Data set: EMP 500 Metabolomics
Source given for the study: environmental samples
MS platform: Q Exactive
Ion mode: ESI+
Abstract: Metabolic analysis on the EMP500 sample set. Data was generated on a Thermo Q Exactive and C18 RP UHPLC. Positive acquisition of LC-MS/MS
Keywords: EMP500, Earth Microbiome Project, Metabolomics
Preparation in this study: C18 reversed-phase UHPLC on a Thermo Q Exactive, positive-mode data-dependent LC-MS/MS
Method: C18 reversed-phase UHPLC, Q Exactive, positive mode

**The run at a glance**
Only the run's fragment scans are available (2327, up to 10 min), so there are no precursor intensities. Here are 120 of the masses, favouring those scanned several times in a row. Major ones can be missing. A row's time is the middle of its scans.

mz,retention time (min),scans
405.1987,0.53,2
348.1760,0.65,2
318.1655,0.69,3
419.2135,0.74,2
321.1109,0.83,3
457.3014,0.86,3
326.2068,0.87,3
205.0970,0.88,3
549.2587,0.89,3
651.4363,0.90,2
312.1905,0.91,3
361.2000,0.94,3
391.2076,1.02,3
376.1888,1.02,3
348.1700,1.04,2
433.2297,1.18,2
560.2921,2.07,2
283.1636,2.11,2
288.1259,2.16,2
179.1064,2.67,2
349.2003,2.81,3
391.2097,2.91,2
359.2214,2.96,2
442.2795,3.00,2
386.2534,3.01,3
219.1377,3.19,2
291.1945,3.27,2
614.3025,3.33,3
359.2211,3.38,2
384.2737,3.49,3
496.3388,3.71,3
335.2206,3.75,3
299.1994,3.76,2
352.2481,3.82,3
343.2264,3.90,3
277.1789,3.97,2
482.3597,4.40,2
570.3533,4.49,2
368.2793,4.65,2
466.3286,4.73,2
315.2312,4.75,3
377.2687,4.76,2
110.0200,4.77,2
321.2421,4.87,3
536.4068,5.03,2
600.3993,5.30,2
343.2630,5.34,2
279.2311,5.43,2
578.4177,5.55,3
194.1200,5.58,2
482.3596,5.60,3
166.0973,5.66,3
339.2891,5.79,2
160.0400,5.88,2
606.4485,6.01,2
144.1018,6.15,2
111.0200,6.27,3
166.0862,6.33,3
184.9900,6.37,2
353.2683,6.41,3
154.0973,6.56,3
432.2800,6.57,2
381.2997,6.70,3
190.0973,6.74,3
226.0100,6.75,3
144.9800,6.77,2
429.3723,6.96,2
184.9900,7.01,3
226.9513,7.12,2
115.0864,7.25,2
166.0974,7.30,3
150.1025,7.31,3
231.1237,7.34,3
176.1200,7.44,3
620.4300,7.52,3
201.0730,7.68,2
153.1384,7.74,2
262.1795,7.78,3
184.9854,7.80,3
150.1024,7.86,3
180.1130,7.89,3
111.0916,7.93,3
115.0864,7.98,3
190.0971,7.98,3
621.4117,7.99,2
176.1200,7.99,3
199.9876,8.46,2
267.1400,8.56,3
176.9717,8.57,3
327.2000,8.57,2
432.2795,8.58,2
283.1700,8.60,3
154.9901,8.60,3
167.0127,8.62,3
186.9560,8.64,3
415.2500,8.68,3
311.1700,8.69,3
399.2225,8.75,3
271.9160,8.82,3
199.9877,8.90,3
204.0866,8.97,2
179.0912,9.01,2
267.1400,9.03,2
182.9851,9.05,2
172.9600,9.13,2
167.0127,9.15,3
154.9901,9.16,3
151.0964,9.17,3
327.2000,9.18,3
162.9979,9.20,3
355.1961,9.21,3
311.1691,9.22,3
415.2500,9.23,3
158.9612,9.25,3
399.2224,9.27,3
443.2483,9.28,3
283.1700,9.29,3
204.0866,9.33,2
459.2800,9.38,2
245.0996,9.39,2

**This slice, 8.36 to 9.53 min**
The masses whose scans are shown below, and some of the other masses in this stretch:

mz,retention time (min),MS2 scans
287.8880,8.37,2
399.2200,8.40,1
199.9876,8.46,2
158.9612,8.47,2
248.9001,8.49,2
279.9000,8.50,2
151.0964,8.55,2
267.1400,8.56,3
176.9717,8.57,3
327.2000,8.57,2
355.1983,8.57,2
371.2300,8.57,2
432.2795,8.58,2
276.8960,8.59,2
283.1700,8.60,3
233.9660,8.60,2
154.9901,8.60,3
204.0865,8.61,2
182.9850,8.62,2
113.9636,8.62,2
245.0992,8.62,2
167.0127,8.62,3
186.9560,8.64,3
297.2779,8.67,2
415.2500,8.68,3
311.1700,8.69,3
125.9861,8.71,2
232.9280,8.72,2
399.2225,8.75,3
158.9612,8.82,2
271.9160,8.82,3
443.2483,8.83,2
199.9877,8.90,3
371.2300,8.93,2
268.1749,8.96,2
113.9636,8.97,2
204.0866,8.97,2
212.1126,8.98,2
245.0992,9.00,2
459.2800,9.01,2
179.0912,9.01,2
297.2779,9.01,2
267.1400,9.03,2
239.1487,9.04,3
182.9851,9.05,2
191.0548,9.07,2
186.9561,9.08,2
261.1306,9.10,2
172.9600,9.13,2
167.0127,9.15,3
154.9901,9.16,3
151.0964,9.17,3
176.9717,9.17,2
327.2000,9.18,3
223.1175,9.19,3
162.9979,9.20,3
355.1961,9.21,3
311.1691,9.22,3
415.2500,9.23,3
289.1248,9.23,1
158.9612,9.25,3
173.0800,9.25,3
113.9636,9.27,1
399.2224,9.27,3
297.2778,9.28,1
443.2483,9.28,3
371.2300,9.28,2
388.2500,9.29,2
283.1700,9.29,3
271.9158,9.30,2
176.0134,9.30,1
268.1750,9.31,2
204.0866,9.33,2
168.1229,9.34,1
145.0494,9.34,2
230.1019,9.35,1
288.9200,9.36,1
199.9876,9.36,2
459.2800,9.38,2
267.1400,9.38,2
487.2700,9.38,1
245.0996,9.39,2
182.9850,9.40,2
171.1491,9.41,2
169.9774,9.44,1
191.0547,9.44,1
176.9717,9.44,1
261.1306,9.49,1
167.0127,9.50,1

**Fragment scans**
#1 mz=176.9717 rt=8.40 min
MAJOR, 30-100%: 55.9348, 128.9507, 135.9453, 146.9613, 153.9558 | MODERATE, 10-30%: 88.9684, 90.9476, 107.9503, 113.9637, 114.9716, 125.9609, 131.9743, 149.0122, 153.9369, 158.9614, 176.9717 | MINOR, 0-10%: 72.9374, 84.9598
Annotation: Likely inorganic or metal-containing ion. (p = 0.80)

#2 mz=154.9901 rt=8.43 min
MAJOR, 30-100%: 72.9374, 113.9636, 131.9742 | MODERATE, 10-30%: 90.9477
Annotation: Likely inorganic or metal-containing ion. (p = 0.80)

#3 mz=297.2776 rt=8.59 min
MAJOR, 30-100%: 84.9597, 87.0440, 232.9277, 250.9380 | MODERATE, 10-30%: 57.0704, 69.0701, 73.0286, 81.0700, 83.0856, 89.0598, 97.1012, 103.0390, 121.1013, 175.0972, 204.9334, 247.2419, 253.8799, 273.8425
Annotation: Ion C19H37O2+, likely [M+H]+ of C19H36O2; structure open. Some main peaks are unassigned, so the spectrum may be mixed.

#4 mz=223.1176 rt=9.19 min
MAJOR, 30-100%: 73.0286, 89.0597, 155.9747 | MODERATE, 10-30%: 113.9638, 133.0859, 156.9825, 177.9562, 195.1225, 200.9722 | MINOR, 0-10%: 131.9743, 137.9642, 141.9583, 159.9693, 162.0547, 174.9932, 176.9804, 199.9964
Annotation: [M+H]+ of C9H18O6; a weak lead is 2-[2-[2-(2-hydroxyethoxy)ethoxy]ethoxy]ethyl formate, O=COCCOCCOCCOCCO or something close to it. (p = 0.52). Class: Carboxylic acids and derivatives.
Ranked candidates for C9H18O6 [M+H]+:
  2-[2-[2-(2-hydroxyethoxy)ethoxy]ethoxy]ethyl formate, O=COCCOCCOCCOCCO: 0.45
  not listed: 0.55
Peak formulas, by exact mass:
  73.0286 = C3H5O2+
  89.0597 = C4H9O2+
  133.0859 = C6H13O3+ (loss of C3H6O3)
  195.1225 = C8H19O5+ (loss of CO)

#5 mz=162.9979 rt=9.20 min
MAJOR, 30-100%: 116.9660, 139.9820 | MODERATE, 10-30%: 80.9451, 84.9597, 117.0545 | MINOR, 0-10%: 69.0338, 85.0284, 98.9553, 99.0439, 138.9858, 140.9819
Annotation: Likely inorganic or metal-containing ion. A better scan would help confirm this. (p = 0.78)

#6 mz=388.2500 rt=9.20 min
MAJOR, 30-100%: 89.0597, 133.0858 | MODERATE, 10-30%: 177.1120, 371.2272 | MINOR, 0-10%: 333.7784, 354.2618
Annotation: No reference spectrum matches. Ranked ion formulas (unconfirmed): C20H38NO4S+ 0.90. Fragments with one fitting formula: 133.0858 C6H13O3+, 89.0597 C4H9O2+. Often a marker: 133.0858 (polyethylene glycol unit), 89.0597 (polyethylene glycol unit); isomers are possible.

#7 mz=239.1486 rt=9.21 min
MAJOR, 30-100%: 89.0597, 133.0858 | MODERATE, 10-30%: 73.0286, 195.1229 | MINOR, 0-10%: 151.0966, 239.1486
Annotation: Likely pentaethylene glycol, OCCOCCOCCOCCOCCO (C10H22O6, [M+H]+). (p = 0.88). Class: Organooxygen compounds.
Ranked candidates for C10H22O6 [M+H]+:
  pentaethylene glycol, OCCOCCOCCOCCOCCO: 0.88
  not listed: 0.12
Peak formulas, by exact mass:
  73.0286 = C3H5O2+
  89.0597 = C4H9O2+ (piece *CCOCCO)
  133.0858 = C6H13O3+ (piece *CCOCCOCCO)
  151.0966 = C6H15O4+ (piece *OCCOCCOCCO)
  195.1229 = C8H19O5+ (loss of C2H4O)
  239.1486 = C10H23O6+ precursor

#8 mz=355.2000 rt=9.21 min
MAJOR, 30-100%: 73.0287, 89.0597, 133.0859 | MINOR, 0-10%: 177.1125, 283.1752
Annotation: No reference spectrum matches. Formula: undetermined. Fragments with one fitting formula: 133.0859 C6H13O3+, 89.0597 C4H9O2+, 73.0287 C3H5O2+. Often a marker: 133.0859 (polyethylene glycol unit), 89.0597 (polyethylene glycol unit); isomers are possible.

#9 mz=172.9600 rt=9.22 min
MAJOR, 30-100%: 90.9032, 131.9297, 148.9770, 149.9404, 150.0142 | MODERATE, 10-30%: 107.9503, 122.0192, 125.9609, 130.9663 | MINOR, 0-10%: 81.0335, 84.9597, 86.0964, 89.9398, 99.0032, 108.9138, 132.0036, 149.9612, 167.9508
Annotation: Likely inorganic or metal-containing ion. (p = 0.80)

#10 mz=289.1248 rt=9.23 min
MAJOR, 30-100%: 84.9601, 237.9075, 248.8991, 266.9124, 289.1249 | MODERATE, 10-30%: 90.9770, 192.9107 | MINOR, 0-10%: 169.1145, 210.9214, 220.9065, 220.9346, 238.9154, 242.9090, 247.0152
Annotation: Likely inorganic or metal-containing ion. (p = 0.80)

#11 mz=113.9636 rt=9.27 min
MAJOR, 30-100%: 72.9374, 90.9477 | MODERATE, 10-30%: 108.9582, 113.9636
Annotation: Probably not a sample metabolite as such: iron adduct ion, FeC2H4NO+. (p = 0.97)

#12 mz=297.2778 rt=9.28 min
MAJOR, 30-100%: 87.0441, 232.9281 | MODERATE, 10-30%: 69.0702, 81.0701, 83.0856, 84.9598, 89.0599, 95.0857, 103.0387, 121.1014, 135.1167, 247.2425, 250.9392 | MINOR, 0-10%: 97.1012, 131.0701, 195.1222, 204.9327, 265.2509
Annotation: Ion C19H37O2+, likely [M+H]+ of C19H36O2; structure open. (p = 0.84). Class: Fatty Acyls.
Peak formulas, by exact mass:
  69.0702 = C5H9+
  81.0701 = C6H9+
  83.0856 = C6H11+
  87.0441 = C4H7O2+
  95.0857 = C7H11+
  97.1012 = C7H13+
  121.1014 = C9H13+
  135.1167 = C10H15+
  247.2425 = C18H31+

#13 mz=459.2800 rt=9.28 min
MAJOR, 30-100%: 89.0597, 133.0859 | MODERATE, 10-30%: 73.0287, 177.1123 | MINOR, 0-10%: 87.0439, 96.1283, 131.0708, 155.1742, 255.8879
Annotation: [M+H]+ of C20H42O11; probably decaethylene glycol, OCCOCCOCCOCCOCCOCCOCCOCCOCCOCCO or a near isomer. (p = 0.88). Class: Organooxygen compounds.
Ranked candidates for C20H42O11 [M+H]+:
  decaethylene glycol, OCCOCCOCCOCCOCCOCCOCCOCCOCCOCCO: 0.46
  not listed: 0.54
Peak formulas, by exact mass:
  73.0287 = C3H5O2+
  87.0439 = C4H7O2+
  89.0597 = C4H9O2+
  131.0708 = C6H11O3+
  133.0859 = C6H13O3+
  177.1123 = C8H17O4+

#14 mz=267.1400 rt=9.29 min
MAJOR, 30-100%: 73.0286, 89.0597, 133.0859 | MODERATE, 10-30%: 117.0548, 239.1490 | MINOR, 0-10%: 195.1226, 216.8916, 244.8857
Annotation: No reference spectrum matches. Formula: undetermined. Fragments with one fitting formula: 89.0597 C4H9O2+, 73.0286 C3H5O2+. Often a marker: 89.0597 (polyethylene glycol unit); isomers are possible.

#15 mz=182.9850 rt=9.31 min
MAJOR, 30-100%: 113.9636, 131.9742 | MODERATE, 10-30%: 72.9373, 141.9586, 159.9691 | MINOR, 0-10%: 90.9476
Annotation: Likely inorganic or metal-containing ion. (p = 0.80)

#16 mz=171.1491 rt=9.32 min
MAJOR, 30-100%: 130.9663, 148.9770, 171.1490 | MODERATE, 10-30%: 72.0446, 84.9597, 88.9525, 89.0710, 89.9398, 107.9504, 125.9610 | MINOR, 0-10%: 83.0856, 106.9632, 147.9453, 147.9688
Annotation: Tentative composition C9H19N2O+. Some main peaks are unassigned, so the spectrum may be mixed.

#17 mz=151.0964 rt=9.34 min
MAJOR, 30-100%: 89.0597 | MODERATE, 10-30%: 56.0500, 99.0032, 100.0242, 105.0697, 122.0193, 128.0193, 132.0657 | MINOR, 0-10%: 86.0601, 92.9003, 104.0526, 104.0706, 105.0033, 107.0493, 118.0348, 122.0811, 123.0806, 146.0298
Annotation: [M+H]+ of C6H14O4; a weak lead is Triethylene glycol, OCCOCCOCCO or something close to it.

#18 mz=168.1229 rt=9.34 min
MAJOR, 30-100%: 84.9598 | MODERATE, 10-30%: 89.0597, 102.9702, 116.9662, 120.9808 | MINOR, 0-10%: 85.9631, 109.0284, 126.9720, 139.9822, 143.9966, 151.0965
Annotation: Ion C6H18NO4+, likely [M+NH4]+ of C6H14O4; structure open. Some main peaks are unassigned, so the spectrum may be mixed.

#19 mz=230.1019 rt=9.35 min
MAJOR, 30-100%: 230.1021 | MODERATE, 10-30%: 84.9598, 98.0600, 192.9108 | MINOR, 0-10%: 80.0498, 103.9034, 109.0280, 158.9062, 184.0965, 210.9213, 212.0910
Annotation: Tentative composition C10H16NO5+. A better scan would help confirm this.

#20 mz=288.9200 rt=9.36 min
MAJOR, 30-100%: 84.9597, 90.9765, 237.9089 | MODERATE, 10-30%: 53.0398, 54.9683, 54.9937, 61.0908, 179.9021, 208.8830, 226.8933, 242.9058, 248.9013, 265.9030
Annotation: Likely inorganic or metal-containing ion. (p = 0.80)

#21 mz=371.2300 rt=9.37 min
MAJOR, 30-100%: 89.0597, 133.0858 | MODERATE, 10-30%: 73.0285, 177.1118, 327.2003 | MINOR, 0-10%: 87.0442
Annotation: [M+H]+ of C16H34O9; probably Octaethylene glycol, OCCOCCOCCOCCOCCOCCOCCOCCO or a near isomer. (p = 0.77).
Ranked candidates for C16H34O9 [M+H]+:
  Octaethylene glycol, OCCOCCOCCOCCOCCOCCOCCOCCO: 0.33
  not listed: 0.67
Peak formulas, by exact mass:
  73.0285 = C3H5O2+
  87.0442 = C4H7O2+
  89.0597 = C4H9O2+
  133.0858 = C6H13O3+
  177.1118 = C8H17O4+
  327.2003 = C14H31O8+ (loss of C2H4O)

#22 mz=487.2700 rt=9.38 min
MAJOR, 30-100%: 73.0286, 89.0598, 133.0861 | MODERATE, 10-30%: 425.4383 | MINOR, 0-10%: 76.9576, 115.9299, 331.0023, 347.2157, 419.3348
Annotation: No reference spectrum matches. Ranked ion formulas (unconfirmed): C28H39O7+ 0.09. Fragments with one fitting formula: 133.0861 C6H13O3+, 89.0598 C4H9O2+, 73.0286 C3H5O2+. Often a marker: 133.0861 (polyethylene glycol unit), 89.0598 (polyethylene glycol unit); isomers are possible.

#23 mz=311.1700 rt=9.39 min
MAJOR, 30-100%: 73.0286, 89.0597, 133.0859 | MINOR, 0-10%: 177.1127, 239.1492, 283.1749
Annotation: [M+H]+ of C13H26O8; a weak lead is O=COCCOCCOCCOCCOCCOCCO or something close to it. (p = 0.52). Class: Carboxylic acids and derivatives.
Ranked candidates for C13H26O8 [M+H]+:
  O=COCCOCCOCCOCCOCCOCCO: 0.41
  O=C(O)CCOCCOCCOCCOCCOCCO: 0.03
  not listed: 0.56
Peak formulas, by exact mass:
  73.0286 = C3H5O2+
  89.0597 = C4H9O2+
  133.0859 = C6H13O3+
  177.1127 = C8H17O4+
  239.1492 = C10H23O6+ (loss of C3H4O2)
  283.1749 = C12H27O7+ (loss of CO)

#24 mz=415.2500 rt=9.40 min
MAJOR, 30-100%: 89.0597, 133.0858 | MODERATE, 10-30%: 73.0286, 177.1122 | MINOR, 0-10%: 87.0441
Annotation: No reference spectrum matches. Ranked ion formulas (unconfirmed): C22H39O5S+ 0.75. The first would be C22H38O5S as [M+H]+. Assuming C22H39O5S+: fragment formulas: 87.0441 C4H7O2+, 73.0286 C3H5O2+.

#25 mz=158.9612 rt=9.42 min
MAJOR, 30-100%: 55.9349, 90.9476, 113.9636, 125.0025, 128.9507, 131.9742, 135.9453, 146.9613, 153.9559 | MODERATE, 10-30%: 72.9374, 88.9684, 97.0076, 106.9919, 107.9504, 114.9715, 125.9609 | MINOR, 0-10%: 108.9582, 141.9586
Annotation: Likely inorganic or metal-containing ion. (p = 0.80)

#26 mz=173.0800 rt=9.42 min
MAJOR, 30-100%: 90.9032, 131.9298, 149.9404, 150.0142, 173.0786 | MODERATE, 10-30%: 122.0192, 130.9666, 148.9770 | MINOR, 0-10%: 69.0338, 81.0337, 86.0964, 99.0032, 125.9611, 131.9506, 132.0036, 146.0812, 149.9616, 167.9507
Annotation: Tentative composition C7H10N4Na+. May be an in-source fragment. Some main peaks are unassigned, so the spectrum may be mixed.

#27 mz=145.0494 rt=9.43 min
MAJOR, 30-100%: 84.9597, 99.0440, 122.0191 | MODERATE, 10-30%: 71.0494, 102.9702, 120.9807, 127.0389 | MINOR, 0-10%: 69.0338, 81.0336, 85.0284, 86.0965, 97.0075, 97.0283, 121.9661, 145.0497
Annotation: Tentative composition C6H9O4+. Some main peaks are unassigned, so the spectrum may be mixed.

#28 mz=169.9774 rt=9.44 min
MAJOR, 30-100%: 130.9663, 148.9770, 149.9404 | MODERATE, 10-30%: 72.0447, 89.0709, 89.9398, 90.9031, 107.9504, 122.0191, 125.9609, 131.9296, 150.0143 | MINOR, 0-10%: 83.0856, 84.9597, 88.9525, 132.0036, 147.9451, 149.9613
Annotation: Likely inorganic or metal-containing ion. (p = 0.80)

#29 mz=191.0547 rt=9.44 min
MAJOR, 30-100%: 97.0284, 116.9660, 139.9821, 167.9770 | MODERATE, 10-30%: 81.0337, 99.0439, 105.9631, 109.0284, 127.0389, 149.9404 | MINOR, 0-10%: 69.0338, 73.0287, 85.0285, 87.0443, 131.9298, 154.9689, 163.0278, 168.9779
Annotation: Ion formula C7H11O6+; adduct and structure open. Some main peaks are unassigned, so the spectrum may be mixed.

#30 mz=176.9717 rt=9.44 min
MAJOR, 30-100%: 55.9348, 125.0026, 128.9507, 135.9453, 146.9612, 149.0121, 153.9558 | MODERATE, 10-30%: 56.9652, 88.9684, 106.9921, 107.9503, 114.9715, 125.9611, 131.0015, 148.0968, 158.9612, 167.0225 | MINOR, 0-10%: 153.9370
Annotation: Likely inorganic or metal-containing ion. (p = 0.80)

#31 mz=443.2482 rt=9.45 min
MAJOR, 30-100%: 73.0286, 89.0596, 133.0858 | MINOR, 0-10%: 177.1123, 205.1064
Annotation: Ion C19H39O11+, likely [M+H]+ of C19H38O11; structure open. (p = 0.76).
Ranked candidates for C19H38O11 [M+H]+:
  O=COCCOCCOCCOCCOCCOCCOCCOCCOCCO (in silico): 0.17
  O=C(O)CCOCCOCCOCCOCCOCCOCCOCCOCCO: 0.05
  not listed: 0.78
Peak formulas, by exact mass:
  73.0286 = C3H5O2+
  89.0596 = C4H9O2+
  133.0858 = C6H13O3+
  177.1123 = C8H17O4+
  205.1064 = C9H17O5+

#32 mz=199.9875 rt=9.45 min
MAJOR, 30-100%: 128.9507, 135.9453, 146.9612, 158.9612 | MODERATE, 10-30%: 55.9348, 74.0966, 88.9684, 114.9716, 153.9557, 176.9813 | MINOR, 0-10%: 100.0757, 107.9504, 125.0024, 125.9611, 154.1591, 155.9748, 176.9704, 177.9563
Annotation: Likely inorganic or metal-containing ion. (p = 0.80)

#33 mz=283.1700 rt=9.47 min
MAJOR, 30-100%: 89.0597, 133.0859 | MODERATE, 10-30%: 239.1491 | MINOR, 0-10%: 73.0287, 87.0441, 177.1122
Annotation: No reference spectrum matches. Formula: undetermined. Fragments with one fitting formula: 133.0859 C6H13O3+, 89.0597 C4H9O2+, 87.0441 C4H7O2+, 73.0287 C3H5O2+. Often a marker: 133.0859 (polyethylene glycol unit), 89.0597 (polyethylene glycol unit); isomers are possible.

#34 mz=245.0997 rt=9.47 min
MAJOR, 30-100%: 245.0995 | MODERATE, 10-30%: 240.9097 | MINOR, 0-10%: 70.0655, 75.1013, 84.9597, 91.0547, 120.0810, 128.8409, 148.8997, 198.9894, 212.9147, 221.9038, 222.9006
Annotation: Likely inorganic or metal-containing ion. A better scan would help confirm this. (p = 0.78)

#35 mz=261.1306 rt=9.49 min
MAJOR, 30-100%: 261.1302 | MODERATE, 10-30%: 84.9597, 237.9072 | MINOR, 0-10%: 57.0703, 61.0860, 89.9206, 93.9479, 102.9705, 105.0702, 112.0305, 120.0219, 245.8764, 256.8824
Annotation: Likely inorganic or metal-containing ion. (p = 0.80)

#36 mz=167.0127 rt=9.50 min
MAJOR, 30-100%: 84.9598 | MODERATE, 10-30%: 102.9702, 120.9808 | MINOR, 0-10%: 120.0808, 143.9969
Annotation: Likely inorganic or metal-containing ion. (p = 0.80)

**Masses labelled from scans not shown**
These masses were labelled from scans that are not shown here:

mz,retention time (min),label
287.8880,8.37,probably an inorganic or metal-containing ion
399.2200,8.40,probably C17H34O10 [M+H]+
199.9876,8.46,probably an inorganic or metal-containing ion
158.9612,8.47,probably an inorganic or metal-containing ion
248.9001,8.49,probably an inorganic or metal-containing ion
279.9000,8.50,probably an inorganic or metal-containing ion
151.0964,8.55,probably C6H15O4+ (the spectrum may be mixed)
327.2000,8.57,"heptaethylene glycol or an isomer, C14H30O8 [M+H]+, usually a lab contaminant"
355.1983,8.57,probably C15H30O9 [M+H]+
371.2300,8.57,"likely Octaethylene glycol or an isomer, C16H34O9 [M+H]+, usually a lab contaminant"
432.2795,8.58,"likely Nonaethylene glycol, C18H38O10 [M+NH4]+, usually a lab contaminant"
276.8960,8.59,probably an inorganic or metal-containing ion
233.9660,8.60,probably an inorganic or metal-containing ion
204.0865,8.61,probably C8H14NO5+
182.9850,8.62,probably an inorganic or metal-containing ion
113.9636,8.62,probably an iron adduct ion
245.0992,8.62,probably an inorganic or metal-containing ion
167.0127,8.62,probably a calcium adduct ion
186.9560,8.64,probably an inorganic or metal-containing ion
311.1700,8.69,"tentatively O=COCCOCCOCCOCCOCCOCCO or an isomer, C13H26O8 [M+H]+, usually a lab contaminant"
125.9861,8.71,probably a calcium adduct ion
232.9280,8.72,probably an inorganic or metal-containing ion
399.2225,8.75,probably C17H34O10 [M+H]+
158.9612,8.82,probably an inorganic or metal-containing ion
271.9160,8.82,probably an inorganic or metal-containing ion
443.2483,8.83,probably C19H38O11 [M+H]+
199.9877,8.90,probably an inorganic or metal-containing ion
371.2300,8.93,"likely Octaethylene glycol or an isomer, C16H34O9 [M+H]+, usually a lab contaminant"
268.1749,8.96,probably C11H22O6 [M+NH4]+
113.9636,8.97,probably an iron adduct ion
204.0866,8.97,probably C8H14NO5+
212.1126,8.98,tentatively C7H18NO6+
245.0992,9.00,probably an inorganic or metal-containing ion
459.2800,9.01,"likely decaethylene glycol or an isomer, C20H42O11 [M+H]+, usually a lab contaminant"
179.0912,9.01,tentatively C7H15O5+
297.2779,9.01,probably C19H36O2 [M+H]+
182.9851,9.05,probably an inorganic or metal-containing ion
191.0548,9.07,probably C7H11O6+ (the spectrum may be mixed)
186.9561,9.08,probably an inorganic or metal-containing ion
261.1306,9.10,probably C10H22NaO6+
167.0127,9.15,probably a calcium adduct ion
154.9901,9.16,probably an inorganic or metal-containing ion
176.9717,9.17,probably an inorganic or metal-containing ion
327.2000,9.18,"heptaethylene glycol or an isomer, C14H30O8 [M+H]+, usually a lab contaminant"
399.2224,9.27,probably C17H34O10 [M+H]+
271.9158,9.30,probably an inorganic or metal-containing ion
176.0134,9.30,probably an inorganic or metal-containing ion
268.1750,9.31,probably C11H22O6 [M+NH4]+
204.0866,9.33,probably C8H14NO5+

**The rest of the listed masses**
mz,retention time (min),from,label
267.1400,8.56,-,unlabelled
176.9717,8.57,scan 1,probably an inorganic or metal-containing ion
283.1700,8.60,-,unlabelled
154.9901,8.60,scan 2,probably an inorganic or metal-containing ion
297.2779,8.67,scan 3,probably C19H36O2 [M+H]+ (the spectrum may be mixed)
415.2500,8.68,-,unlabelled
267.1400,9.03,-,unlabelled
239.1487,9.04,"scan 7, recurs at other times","likely pentaethylene glycol, C10H22O6 [M+H]+, usually a lab contaminant (perhaps background, or a peak's tail)"
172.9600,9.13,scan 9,probably an inorganic or metal-containing ion
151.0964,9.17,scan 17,"tentatively Triethylene glycol or an isomer, C6H14O4 [M+H]+, usually a lab contaminant"
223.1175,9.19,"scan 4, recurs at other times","tentatively 2-[2-[2-(2-hydroxyethoxy)ethoxy]ethoxy]ethyl formate or an isomer, C9H18O6 [M+H]+, usually a lab contaminant (perhaps background, or a peak's tail)"
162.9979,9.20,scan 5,probably an inorganic or metal-containing ion
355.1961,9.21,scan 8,unlabelled
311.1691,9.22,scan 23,"tentatively O=COCCOCCOCCOCCOCCOCCO or an isomer, C13H26O8 [M+H]+, usually a lab contaminant"
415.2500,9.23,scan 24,unlabelled
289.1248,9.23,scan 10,probably an inorganic or metal-containing ion
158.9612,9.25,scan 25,probably an inorganic or metal-containing ion
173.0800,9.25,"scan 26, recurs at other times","tentatively C7H10N4Na+ (the spectrum may be mixed) (perhaps background, or a peak's tail)"
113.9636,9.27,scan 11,probably an iron adduct ion
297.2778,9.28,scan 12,probably C19H36O2 [M+H]+
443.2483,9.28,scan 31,probably C19H38O11 [M+H]+
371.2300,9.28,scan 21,"likely Octaethylene glycol or an isomer, C16H34O9 [M+H]+, usually a lab contaminant"
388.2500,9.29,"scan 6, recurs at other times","unlabelled (perhaps background, or a peak's tail)"
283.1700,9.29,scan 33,unlabelled
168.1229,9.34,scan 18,probably C6H14O4 [M+NH4]+ (the spectrum may be mixed)
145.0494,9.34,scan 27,tentatively C6H9O4+ (the spectrum may be mixed)
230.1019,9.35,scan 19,tentatively C10H16NO5+
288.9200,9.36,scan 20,probably an inorganic or metal-containing ion
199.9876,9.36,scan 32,probably an inorganic or metal-containing ion
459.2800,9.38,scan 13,"likely decaethylene glycol or an isomer, C20H42O11 [M+H]+, usually a lab contaminant"
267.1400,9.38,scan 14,unlabelled
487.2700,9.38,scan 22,unlabelled
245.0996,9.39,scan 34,probably an inorganic or metal-containing ion
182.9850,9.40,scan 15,probably an inorganic or metal-containing ion
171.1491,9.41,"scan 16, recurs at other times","tentatively C9H19N2O+ (the spectrum may be mixed) (perhaps background, or a peak's tail)"
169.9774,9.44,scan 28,probably an inorganic or metal-containing ion
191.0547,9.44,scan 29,probably C7H11O6+ (the spectrum may be mixed)
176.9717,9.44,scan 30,probably an inorganic or metal-containing ion
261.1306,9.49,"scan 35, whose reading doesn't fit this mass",unlabelled
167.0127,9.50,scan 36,probably an inorganic or metal-containing ion